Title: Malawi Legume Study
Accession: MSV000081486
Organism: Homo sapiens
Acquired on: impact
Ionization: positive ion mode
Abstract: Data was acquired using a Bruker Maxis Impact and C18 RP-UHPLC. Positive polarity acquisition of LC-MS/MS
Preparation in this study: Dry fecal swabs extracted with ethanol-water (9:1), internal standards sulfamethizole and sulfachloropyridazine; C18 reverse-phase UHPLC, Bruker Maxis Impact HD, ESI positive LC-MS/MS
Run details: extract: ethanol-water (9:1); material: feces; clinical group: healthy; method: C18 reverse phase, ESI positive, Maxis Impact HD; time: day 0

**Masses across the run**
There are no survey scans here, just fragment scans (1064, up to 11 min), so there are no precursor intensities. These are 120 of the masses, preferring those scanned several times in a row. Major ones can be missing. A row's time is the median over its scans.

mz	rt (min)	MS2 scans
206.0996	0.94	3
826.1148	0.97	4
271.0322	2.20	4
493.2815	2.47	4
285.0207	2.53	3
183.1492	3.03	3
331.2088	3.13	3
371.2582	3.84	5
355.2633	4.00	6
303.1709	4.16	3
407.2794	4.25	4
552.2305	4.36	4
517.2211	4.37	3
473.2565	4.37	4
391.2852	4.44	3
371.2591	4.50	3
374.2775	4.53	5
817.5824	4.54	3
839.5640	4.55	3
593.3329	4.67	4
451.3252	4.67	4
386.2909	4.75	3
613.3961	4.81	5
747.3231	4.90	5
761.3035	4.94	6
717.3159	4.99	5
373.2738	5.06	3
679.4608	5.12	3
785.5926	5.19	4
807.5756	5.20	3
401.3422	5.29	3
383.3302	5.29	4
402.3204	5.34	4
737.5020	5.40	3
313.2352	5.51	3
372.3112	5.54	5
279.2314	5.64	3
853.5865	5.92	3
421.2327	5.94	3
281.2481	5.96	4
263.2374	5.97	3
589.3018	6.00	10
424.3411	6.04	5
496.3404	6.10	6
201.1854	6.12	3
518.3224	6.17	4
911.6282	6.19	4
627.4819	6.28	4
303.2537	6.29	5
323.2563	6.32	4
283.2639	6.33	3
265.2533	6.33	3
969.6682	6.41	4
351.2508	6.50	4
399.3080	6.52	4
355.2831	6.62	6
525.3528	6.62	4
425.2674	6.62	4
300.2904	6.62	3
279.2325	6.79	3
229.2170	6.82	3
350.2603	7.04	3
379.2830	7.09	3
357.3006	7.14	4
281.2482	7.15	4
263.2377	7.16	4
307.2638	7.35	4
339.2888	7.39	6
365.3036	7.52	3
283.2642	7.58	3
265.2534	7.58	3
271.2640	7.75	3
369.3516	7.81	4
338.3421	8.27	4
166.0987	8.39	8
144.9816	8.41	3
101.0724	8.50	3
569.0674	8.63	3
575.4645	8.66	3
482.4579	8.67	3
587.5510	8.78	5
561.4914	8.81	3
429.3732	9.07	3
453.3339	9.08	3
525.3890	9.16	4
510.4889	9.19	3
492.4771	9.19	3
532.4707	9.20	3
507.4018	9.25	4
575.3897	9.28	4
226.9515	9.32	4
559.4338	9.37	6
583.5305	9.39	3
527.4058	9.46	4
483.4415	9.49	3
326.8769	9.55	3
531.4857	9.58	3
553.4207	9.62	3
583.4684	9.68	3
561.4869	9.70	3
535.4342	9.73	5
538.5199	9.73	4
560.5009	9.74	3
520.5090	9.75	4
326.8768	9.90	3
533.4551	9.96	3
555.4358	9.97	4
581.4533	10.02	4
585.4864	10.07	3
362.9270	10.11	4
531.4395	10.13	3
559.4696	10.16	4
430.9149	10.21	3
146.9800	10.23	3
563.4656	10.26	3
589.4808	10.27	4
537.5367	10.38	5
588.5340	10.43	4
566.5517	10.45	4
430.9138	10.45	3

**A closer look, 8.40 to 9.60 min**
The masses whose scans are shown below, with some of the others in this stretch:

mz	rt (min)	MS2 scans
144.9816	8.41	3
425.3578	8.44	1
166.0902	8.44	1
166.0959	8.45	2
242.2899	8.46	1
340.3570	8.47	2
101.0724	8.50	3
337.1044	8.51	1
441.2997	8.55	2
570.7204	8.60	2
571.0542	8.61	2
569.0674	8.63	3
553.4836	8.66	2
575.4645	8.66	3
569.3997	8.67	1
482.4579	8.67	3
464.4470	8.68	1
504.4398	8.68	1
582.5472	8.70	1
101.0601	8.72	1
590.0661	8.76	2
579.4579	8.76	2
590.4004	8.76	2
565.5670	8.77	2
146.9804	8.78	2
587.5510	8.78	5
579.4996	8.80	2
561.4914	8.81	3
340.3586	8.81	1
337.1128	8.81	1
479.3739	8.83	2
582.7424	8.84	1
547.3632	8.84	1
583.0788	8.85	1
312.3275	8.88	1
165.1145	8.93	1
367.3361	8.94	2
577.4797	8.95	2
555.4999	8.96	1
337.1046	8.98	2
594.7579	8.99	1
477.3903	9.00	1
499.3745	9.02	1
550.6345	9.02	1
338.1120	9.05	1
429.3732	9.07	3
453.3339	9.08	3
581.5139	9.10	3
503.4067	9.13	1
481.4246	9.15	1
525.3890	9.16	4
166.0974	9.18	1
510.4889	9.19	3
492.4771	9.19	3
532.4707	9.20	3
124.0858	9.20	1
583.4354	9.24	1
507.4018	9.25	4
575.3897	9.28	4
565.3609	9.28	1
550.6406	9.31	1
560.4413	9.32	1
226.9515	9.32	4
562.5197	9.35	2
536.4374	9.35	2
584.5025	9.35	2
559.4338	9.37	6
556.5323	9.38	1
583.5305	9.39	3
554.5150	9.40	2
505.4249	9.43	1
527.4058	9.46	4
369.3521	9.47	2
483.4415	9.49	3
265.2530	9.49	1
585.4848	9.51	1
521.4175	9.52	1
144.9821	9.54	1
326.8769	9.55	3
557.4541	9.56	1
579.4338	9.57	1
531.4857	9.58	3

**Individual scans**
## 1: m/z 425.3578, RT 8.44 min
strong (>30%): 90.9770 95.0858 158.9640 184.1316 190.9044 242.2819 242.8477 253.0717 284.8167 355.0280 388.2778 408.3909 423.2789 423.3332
Fragments with one fitting formula: 95.0858 C7H11+.

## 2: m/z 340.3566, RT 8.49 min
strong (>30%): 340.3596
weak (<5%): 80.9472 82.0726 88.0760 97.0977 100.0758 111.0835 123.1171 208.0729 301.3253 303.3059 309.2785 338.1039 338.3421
Best ion formula, uncertain: C22H46NO+. This scan alone may not settle the call.

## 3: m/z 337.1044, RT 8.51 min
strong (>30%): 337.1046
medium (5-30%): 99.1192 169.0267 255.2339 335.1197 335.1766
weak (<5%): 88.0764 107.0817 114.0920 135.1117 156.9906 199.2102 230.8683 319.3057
Best ion formula, uncertain: C18H18NaO5+. This scan alone may not settle the call.

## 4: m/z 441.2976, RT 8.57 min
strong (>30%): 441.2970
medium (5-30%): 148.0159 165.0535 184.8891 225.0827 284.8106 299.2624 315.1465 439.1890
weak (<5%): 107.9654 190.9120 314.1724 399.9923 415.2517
Composition C26H42NaO4+; not identified further. This ion alone may not settle the call.

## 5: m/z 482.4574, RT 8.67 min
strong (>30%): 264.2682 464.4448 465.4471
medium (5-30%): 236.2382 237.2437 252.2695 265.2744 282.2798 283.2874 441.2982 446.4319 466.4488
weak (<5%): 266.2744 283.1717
Cer 18:1;O2/12:0, C30H59NO3, [M+H]+; ceramide by its class-specific fragments. Double-bond positions are not determined.
Peak assignments: 236.2382: C16H30N+ | 252.2695: C17H34N+ | 264.2682: C18H34N+ | 282.2798: C18H36NO+ | 464.4448: C30H58NO2+

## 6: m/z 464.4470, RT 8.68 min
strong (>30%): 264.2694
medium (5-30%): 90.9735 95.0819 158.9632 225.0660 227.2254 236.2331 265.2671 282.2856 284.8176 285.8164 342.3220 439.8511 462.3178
Appears at about the same time as scan 5, and the two masses fit one molecule, C30H59NO3, as [M+H]+ there and [M+H-H2O]+ here. The ion is then C30H58NO2+.

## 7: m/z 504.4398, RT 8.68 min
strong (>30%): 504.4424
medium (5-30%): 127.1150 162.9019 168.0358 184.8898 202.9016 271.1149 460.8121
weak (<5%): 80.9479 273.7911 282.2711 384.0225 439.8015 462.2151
Appears at about the same time as scan 5, and together they fit one molecule, C30H59NO3, as [M+H]+ there and [M+Na]+ here. That would make the ion C30H59NNaO3+.

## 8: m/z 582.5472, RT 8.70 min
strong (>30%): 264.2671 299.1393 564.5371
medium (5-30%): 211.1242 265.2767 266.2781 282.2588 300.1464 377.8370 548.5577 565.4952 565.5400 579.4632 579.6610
Composition C36H72NO4+; not identified further. Some main peaks are unassigned, so the spectrum may be mixed.

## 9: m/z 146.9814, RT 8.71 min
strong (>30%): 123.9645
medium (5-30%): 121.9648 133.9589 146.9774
Likely inorganic or metal-containing ion. Confidence 0.80.

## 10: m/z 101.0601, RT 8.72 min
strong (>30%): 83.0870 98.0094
Best ion formula, uncertain: C5H9O2+. May be an in-source fragment.

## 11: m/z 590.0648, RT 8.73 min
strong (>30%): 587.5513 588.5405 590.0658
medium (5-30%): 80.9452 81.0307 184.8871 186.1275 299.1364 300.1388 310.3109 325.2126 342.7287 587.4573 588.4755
Likely inorganic or metal-containing ion. This scan alone may not settle the call. Confidence 0.77.

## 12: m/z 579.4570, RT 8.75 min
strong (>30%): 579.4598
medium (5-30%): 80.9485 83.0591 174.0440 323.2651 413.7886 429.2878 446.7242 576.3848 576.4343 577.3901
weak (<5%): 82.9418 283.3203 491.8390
Best ion formula, uncertain: C33H64NaO6+. This ion alone may not settle the call.

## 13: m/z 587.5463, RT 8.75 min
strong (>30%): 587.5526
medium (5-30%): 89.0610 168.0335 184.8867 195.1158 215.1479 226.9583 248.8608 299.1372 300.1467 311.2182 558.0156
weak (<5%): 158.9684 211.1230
Best ion formula, uncertain: C36H72N2NaO2+. This ion alone may not settle the call.

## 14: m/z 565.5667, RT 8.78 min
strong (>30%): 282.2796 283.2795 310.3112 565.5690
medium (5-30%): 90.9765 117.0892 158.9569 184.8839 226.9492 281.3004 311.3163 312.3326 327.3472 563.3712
Best ion formula, uncertain: C36H73N2O2+. Confidence 0.56.
Peak assignments: 282.2796: C18H36NO+ | 310.3112: C20H40NO+ | 565.5690: C36H73N2O2+ (precursor)
Ranked candidates for C36H72N2O2 [M+H]+: N-[2-(hexadecanoylamino)ethyl]octadecanamide, CCCCCCCCCCCCCCCCCC(=O)NCCNC(=O)CCCCCCCCCCCCCCC, p=32% | N-[4-(hexadecanoylamino)butyl]hexadecanamide, CCCCCCCCCCCCCCCC(=O)NCCCCNC(=O)CCCCCCCCCCCCCCC, p=3% | other, p=65%

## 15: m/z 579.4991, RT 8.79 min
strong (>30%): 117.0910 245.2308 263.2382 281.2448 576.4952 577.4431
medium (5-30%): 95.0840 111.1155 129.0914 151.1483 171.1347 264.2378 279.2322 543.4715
Composition C36H67O5+; not identified further.

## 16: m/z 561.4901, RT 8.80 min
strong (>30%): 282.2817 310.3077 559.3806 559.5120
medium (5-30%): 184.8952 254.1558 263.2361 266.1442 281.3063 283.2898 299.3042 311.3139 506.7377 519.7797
Best ion formula, uncertain: C36H65O4+. This scan alone may not settle the call. Some main peaks are unassigned, so the spectrum may be mixed.

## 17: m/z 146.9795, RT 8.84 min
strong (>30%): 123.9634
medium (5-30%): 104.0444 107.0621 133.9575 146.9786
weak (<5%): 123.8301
Likely inorganic or metal-containing ion. Confidence 0.80.

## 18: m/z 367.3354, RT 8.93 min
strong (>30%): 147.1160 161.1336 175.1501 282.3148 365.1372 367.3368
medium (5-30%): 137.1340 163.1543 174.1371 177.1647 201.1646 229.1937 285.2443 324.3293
Best ion formula, uncertain: C27H43+. This scan alone may not settle the call.

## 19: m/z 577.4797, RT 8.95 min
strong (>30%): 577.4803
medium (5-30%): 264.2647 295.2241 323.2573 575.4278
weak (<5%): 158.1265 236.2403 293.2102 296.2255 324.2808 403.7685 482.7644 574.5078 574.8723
Best ion formula, uncertain: C36H65O5+. This scan alone may not settle the call.

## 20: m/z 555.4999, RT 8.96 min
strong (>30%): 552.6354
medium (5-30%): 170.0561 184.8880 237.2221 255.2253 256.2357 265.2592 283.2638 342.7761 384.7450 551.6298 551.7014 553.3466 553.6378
Composition C34H67O5+; not identified further. This scan alone may not settle the call. Some main peaks are unassigned, so the spectrum may be mixed.

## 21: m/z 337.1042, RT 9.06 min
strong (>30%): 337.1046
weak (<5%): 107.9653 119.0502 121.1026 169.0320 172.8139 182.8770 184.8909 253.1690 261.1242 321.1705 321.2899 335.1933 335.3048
Best ion formula, uncertain: C18H18NaO5+. This scan alone may not settle the call.

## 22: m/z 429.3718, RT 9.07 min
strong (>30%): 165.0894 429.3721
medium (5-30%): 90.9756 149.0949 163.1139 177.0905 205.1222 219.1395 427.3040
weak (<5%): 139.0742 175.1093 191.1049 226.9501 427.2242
Best ion formula, uncertain: C29H49O2+.

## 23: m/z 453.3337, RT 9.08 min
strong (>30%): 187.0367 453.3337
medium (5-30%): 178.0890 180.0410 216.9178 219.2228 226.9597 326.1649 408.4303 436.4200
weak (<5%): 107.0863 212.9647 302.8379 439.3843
Best ion formula, uncertain: C30H45O3+. This scan alone may not settle the call. Some main peaks are unassigned, so the spectrum may be mixed.

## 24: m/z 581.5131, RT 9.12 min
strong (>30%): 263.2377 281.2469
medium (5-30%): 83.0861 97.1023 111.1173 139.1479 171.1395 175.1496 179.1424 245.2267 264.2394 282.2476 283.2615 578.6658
Ion C36H69O5+, likely [M+H]+ of C36H68O5; structure open. Confidence 0.85. Class: Fatty Acyls.
Peak assignments: 83.0861: C6H11+ | 97.1023: C7H13+ | 111.1173: C8H15+ | 139.1479: C10H19+ | 175.1496: C13H19+ | 179.1424: C12H19O+ | 245.2267: C18H29+ | 263.2377: C18H31O+ | 281.2469: C18H33O2+ | 283.2615: C18H35O2+
Ranked candidates for C36H68O5 [M+H]+: 12-[(Z,12R)-12-hydroxyoctadec-9-enoyl]oxyoctadecanoic acid, CCCCCCC(O)CC=CCCCCCCCC(=O)OC(CCCCCC)CCCCCCCCCCC(=O)O, p=13% | 10-[(E)-17-carboxyheptadec-6-en-9-yl]oxyoctadecanoic acid, CCCCCC=CCC(CCCCCCCCC(=O)O)OC(CCCCCCCC)CCCCCCCCC(=O)O, p=4% | other, p=83%

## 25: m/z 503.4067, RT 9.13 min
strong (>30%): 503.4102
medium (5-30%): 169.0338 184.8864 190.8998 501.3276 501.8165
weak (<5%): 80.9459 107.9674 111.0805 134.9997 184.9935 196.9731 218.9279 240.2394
Composition C30H56NaO4+; not identified further. This ion alone may not settle the call.

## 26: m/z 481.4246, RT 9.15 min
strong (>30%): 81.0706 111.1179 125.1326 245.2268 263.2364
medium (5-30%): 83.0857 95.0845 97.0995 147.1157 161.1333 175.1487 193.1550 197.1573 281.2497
Ion C30H57O4+, likely [M+H]+ of C30H56O4; structure open. Confidence 0.88. Class: Fatty Acyls.
Peak assignments: 81.0706: C6H9+ | 83.0857: C6H11+ | 95.0845: C7H11+ | 111.1179: C8H15+ | 125.1326: C9H17+ | 147.1157: C11H15+ | 161.1333: C12H17+ | 175.1487: C13H19+ | 245.2268: C18H29+ | 263.2364: C18H31O+ | 281.2497: C18H33O2+
Ranked candidates for C30H56O4 [M+H]+: dodecanoyl (Z,12R)-12-hydroxyoctadec-9-enoate, CCCCCCCCCCCC(=O)OC(=O)CCCCCCCC=CCC(O)CCCCCC, p=6% | CCCCCCCCCCOC(=O)CCCCCCCC=CCC(CCCCCC)OC(C)=O (in silico), p=4% | other, p=90%

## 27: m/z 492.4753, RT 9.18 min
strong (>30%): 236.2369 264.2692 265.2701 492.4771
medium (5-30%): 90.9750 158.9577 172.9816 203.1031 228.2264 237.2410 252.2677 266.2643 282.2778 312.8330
Best ion formula, uncertain: C32H62NO2+. Confidence 0.74. Class: Sphingolipids.
Peak assignments: 236.2369: C16H30N+ | 252.2677: C17H34N+ | 264.2692: C18H34N+ | 282.2778: C18H36NO+ | 492.4771: C32H62NO2+ (precursor)

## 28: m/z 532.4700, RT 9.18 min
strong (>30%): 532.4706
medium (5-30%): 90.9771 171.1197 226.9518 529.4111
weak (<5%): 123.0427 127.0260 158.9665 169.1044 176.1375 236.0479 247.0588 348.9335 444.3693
Composition C32H63NNaO3+; not identified further. This ion alone may not settle the call.

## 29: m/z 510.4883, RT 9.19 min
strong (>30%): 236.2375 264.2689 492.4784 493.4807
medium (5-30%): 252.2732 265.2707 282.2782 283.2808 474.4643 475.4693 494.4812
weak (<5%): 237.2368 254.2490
Cer 32:1;O2, C32H63NO3, [M+H]+; ceramide by its class-specific fragments.
Peak assignments: 236.2375: C16H30N+ | 254.2490: C16H32NO+ | 264.2689: C18H34N+ | 282.2782: C18H36NO+ | 474.4643: C32H60NO+ | 492.4784: C32H62NO2+

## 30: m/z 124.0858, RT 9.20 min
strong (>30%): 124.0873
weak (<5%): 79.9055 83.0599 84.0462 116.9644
Best ion formula, uncertain: C6H10N3+. Confidence 0.88.
Peak assignments: 83.0599: C4H7N2+ | 124.0873: C6H10N3+ (precursor)

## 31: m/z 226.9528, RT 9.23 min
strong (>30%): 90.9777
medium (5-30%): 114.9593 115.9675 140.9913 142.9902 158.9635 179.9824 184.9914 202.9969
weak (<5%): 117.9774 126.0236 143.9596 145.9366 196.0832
Likely salt cluster ion. Confidence 0.80.

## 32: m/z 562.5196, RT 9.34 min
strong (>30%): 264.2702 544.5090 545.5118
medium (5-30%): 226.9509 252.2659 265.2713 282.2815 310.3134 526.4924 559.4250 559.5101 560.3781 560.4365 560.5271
ceramide; Cer 18:1;O2/18:2; C36H67NO3; [M+H]+. Double-bond positions are not determined.
Peak assignments: 264.2702: C18H34N+ | 282.2815: C18H36NO+ | 544.5090: C36H66NO2+

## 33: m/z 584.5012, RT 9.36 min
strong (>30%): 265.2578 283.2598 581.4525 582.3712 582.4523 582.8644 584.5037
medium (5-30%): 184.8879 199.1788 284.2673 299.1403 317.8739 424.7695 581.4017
Appears at about the same time as scan 32, and together they fit one molecule, C36H67NO3, as [M+H]+ there and [M+Na]+ here. So this ion is probably C36H67NNaO3+.

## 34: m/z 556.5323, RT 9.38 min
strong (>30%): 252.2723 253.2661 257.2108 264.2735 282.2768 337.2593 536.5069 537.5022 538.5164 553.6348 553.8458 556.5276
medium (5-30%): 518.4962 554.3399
Best ion formula, uncertain: C34H70NO4+. Some main peaks are unassigned, so the spectrum may be mixed.

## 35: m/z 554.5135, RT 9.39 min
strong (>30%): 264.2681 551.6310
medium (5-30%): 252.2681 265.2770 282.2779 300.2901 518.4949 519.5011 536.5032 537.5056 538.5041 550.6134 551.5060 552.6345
Composition C34H68NO4+; not identified further. Some main peaks are unassigned, so the spectrum may be mixed.

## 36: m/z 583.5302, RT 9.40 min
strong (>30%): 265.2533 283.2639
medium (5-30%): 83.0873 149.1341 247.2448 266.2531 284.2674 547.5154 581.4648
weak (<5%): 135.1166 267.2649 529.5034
Ion C36H71O5+, likely [M+H]+ of C36H70O5; structure open. This scan alone may not settle the call. Confidence 0.74.
Peak assignments: 135.1166: C10H15+ | 265.2533: C18H33O+ | 283.2639: C18H35O2+
Ranked candidates for C36H70O5 [M+H]+: 12-(7-hydroxyoctadecanoyloxy)octadecanoic acid, CCCCCCCCCCCC(O)CCCCCC(=O)OC(CCCCCC)CCCCCCCCCCC(=O)O, p=32% | 12-(12-hydroxyoctadecanoyloxy)octadecanoic acid, CCCCCCC(O)CCCCCCCCCCC(=O)OC(CCCCCC)CCCCCCCCCCC(=O)O, p=12% | 4-(12-hydroxyoctadecanoyloxy)octadecanoic acid, CCCCCCCCCCCCCCC(CCC(=O)O)OC(=O)CCCCCCCCCCC(O)CCCCCC, p=4% | other, p=52%

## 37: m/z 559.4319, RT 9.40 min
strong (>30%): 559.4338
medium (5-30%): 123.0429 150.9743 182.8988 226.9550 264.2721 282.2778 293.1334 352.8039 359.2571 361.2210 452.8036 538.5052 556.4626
Best ion formula, uncertain: C35H59O5+. This scan alone may not settle the call.

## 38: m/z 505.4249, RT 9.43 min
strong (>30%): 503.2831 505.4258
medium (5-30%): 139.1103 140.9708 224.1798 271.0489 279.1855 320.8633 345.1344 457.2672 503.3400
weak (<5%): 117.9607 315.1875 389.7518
Best ion formula, uncertain: C30H58NaO4+. This ion alone may not settle the call.

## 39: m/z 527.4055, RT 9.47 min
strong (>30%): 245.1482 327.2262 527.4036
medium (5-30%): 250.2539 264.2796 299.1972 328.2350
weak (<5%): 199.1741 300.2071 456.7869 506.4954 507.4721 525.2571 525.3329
Candidate ion formulas, none certain: C29H55N2O6+ 0.14.

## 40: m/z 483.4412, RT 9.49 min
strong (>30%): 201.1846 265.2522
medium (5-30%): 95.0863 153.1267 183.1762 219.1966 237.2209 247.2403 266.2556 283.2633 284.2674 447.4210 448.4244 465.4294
[M+H]+ of C30H58O4; a weak lead is 12-dodecanoyloxyoctadecanoic acid, CCCCCCCCCCCC(=O)OC(CCCCCC)CCCCCCCCCCC(=O)O or something close to it. Confidence 0.52. Class: Fatty Acyls.
Peak assignments: 95.0863: C7H11+ | 153.1267: C10H17O+ | 201.1846: C12H25O2+ | 219.1966: C12H27O3+ | 237.2209: C16H29O+ | 247.2403: C18H31+ | 265.2522: C18H33O+ | 283.2633: C18H35O2+ | 447.4210: C30H55O2+ | 465.4294: C30H57O3+
Ranked candidates for C30H58O4 [M+H]+: FAHFA 30:0, CCCCCCCCCCCC(=O)OC(CCCCCCCCC)CCCCCCCC(=O)O, p=10% | 12-dodecanoyloxyoctadecanoic acid, CCCCCCCCCCCC(=O)OC(CCCCCC)CCCCCCCCCCC(=O)O, p=10% | 10-dodecanoyloxyoctadecanoic acid, CCCCCCCCCCCC(=O)OC(CCCCCCCC)CCCCCCCCC(=O)O, p=4% | other, p=76%

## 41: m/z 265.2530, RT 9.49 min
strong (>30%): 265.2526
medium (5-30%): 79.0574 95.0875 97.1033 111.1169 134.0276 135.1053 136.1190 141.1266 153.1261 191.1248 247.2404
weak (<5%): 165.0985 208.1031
Best ion formula, uncertain: C18H33O+.

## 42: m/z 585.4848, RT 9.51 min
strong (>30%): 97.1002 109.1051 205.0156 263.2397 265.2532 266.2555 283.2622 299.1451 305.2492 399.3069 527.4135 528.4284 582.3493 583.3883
Best ion formula, uncertain: C38H65O4+. This scan alone may not settle the call.

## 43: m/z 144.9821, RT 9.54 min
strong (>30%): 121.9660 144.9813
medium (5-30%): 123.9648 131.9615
Likely inorganic or metal-containing ion. Confidence 0.80.

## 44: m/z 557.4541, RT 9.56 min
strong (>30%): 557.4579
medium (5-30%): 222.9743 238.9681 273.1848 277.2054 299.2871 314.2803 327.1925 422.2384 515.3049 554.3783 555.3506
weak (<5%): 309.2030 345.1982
Best ion formula, uncertain: C34H62NaO4+. This ion alone may not settle the call.

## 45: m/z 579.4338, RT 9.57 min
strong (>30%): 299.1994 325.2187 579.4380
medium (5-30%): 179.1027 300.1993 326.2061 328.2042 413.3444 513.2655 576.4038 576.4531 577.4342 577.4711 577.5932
Best ion formula, uncertain: C36H60NaO4+. This scan alone may not settle the call.

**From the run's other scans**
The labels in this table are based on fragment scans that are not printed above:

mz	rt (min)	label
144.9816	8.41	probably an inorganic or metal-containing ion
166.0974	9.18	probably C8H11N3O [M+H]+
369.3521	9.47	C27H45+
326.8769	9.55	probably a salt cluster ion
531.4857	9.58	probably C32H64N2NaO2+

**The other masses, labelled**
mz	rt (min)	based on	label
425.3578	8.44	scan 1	no label
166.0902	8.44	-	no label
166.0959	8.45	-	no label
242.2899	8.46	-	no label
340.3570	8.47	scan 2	tentatively C22H46NO+
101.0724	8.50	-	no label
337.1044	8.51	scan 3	tentatively C18H18NaO5+
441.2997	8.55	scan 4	probably C26H42NaO4+
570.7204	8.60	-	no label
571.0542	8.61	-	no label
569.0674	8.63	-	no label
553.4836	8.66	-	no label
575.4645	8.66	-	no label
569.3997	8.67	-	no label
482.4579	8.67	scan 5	Cer 18:1;O2/12:0, C30H59NO3 [M+H]+
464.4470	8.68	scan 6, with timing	probably [M+H-H2O]+ of the molecule that gives 482.4579 (Cer 18:1;O2/12:0)
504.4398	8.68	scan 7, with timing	probably [M+Na]+ of the molecule that gives 482.4579 (Cer 18:1;O2/12:0)
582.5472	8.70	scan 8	probably C36H72NO4+ (the spectrum may be mixed)
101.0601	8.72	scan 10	tentatively C5H9O2+
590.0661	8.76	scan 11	probably an inorganic or metal-containing ion
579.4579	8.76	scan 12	tentatively C33H64NaO6+
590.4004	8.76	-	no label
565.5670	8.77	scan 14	tentatively C36H73N2O2+
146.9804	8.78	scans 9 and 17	probably an inorganic or metal-containing ion
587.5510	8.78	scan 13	tentatively C36H72N2NaO2+
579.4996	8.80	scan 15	probably C36H67O5+
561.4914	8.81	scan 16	tentatively C36H65O4+ (the spectrum may be mixed)
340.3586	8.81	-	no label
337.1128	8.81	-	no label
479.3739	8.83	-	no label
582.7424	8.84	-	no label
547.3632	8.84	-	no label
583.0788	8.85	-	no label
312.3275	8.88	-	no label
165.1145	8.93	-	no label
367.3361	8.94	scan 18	tentatively C27H43+
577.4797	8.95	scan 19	tentatively C36H65O5+
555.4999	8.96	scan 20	probably C34H67O5+ (the spectrum may be mixed)
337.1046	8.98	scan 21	tentatively C18H18NaO5+
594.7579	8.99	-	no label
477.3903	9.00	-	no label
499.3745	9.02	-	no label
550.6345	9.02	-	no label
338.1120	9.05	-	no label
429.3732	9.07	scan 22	tentatively C29H49O2+
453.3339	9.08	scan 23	tentatively C30H45O3+ (the spectrum may be mixed)
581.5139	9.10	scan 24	probably C36H68O5 [M+H]+
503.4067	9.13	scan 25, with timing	probably [M+Na]+ of the molecule that gives 481.4246 (C30H56O4)
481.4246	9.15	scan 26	probably C30H56O4 [M+H]+
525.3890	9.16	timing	probably [M+2Na-H]+ of the molecule that gives 481.4246 (C30H56O4)
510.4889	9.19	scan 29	Cer 32:1;O2, C32H63NO3 [M+H]+
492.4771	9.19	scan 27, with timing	probably [M+H-H2O]+ of the molecule that gives 510.4889 (Cer 32:1;O2)
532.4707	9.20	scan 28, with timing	probably [M+Na]+ of the molecule that gives 510.4889 (Cer 32:1;O2)
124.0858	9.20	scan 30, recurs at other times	tentatively C6H10N3+ (perhaps background, or a peak's tail)
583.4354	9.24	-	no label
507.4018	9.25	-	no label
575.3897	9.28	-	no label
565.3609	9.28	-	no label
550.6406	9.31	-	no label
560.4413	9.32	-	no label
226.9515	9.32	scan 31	probably a salt cluster ion
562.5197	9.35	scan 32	Cer 18:1;O2/18:2, C36H67NO3 [M+H]+
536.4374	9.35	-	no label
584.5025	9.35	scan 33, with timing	probably [M+Na]+ of the molecule that gives 562.5197 (Cer 18:1;O2/18:2)
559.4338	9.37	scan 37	tentatively C35H59O5+
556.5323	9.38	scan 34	tentatively C34H70NO4+ (the spectrum may be mixed)
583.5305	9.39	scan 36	probably C36H70O5 [M+H]+
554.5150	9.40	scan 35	probably C34H68NO4+ (the spectrum may be mixed)
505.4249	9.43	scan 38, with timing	probably [M+Na]+ of the molecule that gives 483.4415 (tentatively 12-dodecanoyloxyoctadecanoic acid or an isomer)
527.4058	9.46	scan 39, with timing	probably [M+2Na-H]+ of the molecule that gives 483.4415 (tentatively 12-dodecanoyloxyoctadecanoic acid or an isomer)
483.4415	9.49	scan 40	tentatively 12-dodecanoyloxyoctadecanoic acid or an isomer, C30H58O4 [M+H]+
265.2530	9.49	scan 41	tentatively C18H33O+
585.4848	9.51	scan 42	tentatively C38H65O4+
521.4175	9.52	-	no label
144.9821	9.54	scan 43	probably an inorganic or metal-containing ion
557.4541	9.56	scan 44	tentatively C34H62NaO4+
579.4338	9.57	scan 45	tentatively C36H60NaO4+

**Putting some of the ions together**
- At 8.67 min, 3 masses probably come from one molecule, Cer 18:1;O2/12:0 (C30H59NO3): 482.4579 [M+H]+, 504.4398 [M+Na]+ and 464.4470 [M+H-H2O]+.
- At 9.15 min, 3 masses probably come from one molecule, C30H56O4: 481.4246 [M+H]+, 503.4067 [M+Na]+ and 525.3890 [M+2Na-H]+.
- At 9.19 min, 3 masses probably come from one molecule, Cer 32:1;O2 (C32H63NO3): 510.4889 [M+H]+, 532.4707 [M+Na]+ and 492.4771 [M+H-H2O]+.
- At 9.35 min, 2 masses probably come from one molecule, Cer 18:1;O2/18:2 (C36H67NO3): 562.5197 [M+H]+ and 584.5025 [M+Na]+.
- At 9.49 min, 3 masses probably come from one molecule, tentatively 12-dodecanoyloxyoctadecanoic acid or an isomer (C30H58O4): 483.4415 [M+H]+, 505.4249 [M+Na]+ and 527.4058 [M+2Na-H]+.